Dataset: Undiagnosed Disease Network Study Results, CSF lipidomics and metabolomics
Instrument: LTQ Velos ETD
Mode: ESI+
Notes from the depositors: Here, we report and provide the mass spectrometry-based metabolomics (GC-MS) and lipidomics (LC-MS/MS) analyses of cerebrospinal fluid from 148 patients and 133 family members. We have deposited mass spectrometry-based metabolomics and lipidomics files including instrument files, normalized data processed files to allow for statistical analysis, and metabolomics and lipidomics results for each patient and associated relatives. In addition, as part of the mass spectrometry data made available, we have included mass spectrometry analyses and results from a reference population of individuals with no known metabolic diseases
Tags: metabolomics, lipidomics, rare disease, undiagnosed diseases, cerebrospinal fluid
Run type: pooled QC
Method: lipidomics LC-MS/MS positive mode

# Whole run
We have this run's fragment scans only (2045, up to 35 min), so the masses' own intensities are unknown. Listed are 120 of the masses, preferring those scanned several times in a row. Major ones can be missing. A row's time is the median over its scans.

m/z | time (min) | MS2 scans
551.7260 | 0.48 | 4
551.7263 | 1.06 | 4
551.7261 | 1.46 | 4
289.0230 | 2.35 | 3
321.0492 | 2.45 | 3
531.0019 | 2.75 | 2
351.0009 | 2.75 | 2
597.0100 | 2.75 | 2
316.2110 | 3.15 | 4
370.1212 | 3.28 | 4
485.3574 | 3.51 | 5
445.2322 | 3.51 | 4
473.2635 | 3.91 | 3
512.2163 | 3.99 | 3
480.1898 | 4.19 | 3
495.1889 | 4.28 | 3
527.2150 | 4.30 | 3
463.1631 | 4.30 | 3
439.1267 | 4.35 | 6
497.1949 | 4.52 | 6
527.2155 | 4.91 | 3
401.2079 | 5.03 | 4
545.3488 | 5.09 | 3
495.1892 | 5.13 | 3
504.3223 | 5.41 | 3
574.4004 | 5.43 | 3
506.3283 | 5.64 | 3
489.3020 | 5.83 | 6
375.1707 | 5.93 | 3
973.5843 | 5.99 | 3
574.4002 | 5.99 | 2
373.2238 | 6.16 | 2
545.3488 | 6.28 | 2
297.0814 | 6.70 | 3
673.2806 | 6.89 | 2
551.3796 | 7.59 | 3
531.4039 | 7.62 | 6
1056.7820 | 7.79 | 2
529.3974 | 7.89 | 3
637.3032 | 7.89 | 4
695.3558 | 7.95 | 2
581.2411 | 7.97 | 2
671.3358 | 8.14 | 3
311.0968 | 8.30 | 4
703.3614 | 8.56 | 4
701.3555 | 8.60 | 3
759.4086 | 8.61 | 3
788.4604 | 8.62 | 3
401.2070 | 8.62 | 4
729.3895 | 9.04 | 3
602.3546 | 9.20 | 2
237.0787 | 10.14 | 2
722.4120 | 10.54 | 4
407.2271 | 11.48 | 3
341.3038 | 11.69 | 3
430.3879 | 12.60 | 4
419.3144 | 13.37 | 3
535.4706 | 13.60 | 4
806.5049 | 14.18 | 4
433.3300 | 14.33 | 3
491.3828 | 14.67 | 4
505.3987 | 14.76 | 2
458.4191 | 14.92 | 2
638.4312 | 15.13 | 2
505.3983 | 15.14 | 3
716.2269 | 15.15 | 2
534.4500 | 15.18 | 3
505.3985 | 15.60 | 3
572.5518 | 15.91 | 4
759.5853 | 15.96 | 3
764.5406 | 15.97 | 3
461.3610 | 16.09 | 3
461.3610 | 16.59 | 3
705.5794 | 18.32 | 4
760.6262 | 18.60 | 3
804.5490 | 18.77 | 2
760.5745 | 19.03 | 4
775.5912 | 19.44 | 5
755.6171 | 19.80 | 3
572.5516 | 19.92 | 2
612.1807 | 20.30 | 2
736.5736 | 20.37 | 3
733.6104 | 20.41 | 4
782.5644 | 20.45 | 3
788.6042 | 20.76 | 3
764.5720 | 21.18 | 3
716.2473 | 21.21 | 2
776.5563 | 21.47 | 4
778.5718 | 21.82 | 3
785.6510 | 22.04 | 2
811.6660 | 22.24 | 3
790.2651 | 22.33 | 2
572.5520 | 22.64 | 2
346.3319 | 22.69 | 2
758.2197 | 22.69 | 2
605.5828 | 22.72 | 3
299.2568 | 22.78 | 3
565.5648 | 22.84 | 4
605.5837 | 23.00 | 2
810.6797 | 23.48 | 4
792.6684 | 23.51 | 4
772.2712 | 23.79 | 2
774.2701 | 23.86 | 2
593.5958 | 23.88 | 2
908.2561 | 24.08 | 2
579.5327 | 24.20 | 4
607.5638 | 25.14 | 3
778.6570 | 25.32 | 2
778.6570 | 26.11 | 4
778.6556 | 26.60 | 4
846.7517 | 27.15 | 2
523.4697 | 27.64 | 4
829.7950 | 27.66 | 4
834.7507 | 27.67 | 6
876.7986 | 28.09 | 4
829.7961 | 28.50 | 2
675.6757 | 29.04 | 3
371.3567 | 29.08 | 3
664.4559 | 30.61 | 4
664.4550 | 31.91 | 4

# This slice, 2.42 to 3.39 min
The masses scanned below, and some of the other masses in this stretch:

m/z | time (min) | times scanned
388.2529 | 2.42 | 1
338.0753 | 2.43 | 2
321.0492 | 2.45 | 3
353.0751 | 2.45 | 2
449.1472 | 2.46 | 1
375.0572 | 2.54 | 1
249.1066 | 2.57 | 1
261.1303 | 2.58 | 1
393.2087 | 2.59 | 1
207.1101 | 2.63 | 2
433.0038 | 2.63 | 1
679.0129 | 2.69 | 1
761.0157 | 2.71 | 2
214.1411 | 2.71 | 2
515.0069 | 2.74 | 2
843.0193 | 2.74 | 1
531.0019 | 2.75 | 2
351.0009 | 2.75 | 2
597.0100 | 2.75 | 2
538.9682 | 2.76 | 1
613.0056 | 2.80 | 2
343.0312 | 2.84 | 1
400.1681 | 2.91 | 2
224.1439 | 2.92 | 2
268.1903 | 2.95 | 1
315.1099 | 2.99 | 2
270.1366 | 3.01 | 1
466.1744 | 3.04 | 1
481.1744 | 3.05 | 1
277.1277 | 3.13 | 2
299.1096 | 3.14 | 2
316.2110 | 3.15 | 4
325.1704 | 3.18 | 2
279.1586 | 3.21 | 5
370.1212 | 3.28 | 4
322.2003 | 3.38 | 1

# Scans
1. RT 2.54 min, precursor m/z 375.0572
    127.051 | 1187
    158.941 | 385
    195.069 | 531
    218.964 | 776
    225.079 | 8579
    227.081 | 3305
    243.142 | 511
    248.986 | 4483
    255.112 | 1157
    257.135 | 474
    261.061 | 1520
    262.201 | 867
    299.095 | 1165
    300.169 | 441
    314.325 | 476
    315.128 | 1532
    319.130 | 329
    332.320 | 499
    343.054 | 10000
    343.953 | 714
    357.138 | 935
Tentative composition C9H22NaO10P2+. Another ion of the same compound would help confirm this.

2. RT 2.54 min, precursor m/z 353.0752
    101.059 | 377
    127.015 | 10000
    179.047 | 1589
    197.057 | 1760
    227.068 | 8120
C9H23O10P2+; most likely C9H22O10P2 as [M+H]+. No structure assigned. (p = 0.83).
Chance of each structure for C9H22O10P2 [M+H]+: 0.18 COP(=O)(OC)OCC(CO)(CO)COP(=O)(OC)OC (in silico); 0.82 other
Assigned peaks: 127.015 = C2H8O4P+; 179.047 = C6H12O4P+; 197.057 = C6H14O5P+ (C3H9O5P lost); 227.068 = C7H16O6P+ (C2H7O4P lost)

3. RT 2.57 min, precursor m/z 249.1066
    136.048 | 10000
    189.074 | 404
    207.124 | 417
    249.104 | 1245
Tentative composition C8H14N6NaO2+. A better scan would help confirm this. (p = 0.86).
Assigned peaks: 136.048 = C4H7N3NaO+ (C4H7N3O lost); 189.074 = C7H10N4NaO+ (CH4N2O lost); 249.104 = C8H14N6NaO2+ (precursor)

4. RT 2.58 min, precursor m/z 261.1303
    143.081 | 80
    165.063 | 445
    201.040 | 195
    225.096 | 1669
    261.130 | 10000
Ion formula C10H22NaO6+; adduct and structure open. Another ion of the same compound would help confirm this.

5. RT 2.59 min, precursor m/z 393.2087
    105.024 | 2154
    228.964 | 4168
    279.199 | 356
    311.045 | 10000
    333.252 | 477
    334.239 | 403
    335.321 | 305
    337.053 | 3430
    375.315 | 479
Tentative composition C16H34NaO9+. Another ion of the same compound would help confirm this. Some main peaks are unassigned, so the spectrum may be mixed.

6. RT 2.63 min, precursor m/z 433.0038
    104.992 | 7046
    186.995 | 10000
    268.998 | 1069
Probably not a sample metabolite as such: salt cluster ion, C10H15O10Na6+. (p = 0.87)

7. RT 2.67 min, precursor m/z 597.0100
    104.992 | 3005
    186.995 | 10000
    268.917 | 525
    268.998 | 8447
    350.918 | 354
Probably not a sample metabolite as such: salt cluster ion, C14H21O14Na8+. (p = 0.94)

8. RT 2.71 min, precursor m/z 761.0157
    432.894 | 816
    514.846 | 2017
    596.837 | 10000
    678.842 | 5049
Probably not a sample metabolite as such: salt cluster ion, C18H27O18Na10+. A better scan would help confirm this. (p = 0.84)

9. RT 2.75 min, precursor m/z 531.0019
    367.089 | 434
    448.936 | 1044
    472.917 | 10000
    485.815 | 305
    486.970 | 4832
Likely inorganic or metal-containing ion. A better scan would help confirm this. (p = 0.77)

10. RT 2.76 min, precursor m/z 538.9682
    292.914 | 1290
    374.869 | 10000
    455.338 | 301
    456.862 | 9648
Likely inorganic or metal-containing ion. (p = 0.65)

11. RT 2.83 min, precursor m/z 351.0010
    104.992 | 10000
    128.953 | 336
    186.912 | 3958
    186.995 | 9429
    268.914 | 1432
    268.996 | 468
Probably not a sample metabolite as such: salt cluster ion, C8H12O8Na5+. (p = 0.97)

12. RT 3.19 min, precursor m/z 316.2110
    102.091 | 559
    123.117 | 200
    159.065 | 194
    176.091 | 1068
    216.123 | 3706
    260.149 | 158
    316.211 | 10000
[M+H]+ of C16H29NO5; best candidate, uncertain: COC(=O)CCC(=O)OCCN1C(C)(C)CC(O)CC1(C)C. (p = 0.64).
Chance of each structure for C16H29NO5 [M+H]+: 0.64 COC(=O)CCC(=O)OCCN1C(C)(C)CC(O)CC1(C)C; 0.06 C=C(CC(=O)OC)OOCCN1C(C)(C)CC(O)CC1(C)C; 0.03 COC(=O)CCC(=O)OCCN1C(C)(C)CCC(O)C1(C)C; 0.27 other
Assigned peaks: 102.091 = C5H12NO+; 123.117 = C9H15+ (C7H15NO5 lost); 159.065 = C7H11O4+ (C9H19NO lost); 176.091 = C7H14NO4+ (C9H16O lost); 216.123 = C10H18NO4+ (C6H12O lost); 260.149 = C12H22NO5+ (C4H8 lost); 316.211 = C16H30NO5+ (precursor)

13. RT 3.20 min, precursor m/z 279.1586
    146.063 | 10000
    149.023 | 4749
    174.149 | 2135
Ion formula C16H23O4+; adduct and structure open. A better scan would help confirm this.

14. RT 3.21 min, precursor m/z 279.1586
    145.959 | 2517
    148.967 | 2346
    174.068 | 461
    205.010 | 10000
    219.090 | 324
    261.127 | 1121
Ion formula C16H23O4+; adduct and structure open. A better scan would help confirm this. Some main peaks are unassigned, so the spectrum may be mixed.

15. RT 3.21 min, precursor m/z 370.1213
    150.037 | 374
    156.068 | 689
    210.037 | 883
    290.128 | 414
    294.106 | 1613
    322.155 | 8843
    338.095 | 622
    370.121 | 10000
Candidate ion formulas, none certain: C19H20N3O3S+, score 0.81. Top candidate: [M+H]+ of C19H19N3O3S. If C19H20N3O3S+: fragments: 338.095 C18H16N3O2S+, 322.155 C19H20N3O2+, 294.106 C17H16N3S+, 290.128 C18H16N3O+, 210.037 C13H8NS+, 150.037 C8H8NS+.

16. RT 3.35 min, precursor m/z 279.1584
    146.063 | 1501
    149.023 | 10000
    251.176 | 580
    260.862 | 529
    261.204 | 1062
C16H23O4+; most likely C16H22O4 as [M+H]+. No structure assigned. (p = 0.88). Likely class: Benzene and substituted derivatives.
Chance of each structure for C16H22O4 [M+H]+: 0.23 Dibutyl phthalate, CCCCOC(=O)c1ccccc1C(=O)OCCCC; 0.08 Diisobutyl phthalate, CC(C)COC(=O)c1ccccc1C(=O)OCC(C)C; 0.06 Octyl hydrogen phthalate, CCCCCCCCOC(=O)c1ccccc1C(=O)O; 0.03 2-Methyl butyl propyl phthalate, CCCOC(=O)c1ccccc1C(=O)OCC(C)CC; 0.60 other
Assigned peaks: 149.023 = C8H5O3+ (C8H18O lost)

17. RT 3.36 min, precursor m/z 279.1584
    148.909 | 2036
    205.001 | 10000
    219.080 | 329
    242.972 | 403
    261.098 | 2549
Ion formula C16H23O4+; adduct and structure open. A better scan would help confirm this. Some main peaks are unassigned, so the spectrum may be mixed.

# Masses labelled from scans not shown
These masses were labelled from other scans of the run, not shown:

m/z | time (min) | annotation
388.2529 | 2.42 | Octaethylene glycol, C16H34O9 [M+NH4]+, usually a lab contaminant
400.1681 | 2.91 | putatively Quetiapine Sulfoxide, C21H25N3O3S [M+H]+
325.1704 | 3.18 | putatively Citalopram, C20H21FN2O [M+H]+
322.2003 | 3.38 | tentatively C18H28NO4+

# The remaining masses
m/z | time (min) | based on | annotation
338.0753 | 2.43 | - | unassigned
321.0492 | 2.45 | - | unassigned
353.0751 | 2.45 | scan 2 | probably C9H22O10P2 [M+H]+
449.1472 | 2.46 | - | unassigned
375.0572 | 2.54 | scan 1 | tentatively C9H22NaO10P2+
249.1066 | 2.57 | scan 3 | tentatively C8H14N6NaO2+
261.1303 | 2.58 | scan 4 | probably C10H22NaO6+
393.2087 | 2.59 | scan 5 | tentatively C16H34NaO9+ (the spectrum may be mixed)
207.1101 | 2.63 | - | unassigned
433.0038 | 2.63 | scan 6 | probably a salt cluster ion
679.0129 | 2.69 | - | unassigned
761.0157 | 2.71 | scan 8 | probably a salt cluster ion
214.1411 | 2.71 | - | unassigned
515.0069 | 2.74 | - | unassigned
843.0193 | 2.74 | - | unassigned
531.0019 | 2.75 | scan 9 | probably an inorganic or metal-containing ion
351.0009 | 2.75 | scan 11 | probably a salt cluster ion
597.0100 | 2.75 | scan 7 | probably a salt cluster ion
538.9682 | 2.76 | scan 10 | probably an inorganic or metal-containing ion
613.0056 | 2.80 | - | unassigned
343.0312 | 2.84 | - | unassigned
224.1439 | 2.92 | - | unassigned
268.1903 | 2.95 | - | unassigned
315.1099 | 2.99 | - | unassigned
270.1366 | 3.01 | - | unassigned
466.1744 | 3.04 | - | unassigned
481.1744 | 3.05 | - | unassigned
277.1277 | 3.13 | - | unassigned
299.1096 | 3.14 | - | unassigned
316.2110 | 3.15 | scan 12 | tentatively COC(=O)CCC(=O)OCCN1C(C)(C)CC(O)CC1(C)C, C16H29NO5 [M+H]+, usually a lab contaminant
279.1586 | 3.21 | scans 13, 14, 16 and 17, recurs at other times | probably C16H22O4 [M+H]+ (perhaps background, or a peak's tail)
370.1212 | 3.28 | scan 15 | unassigned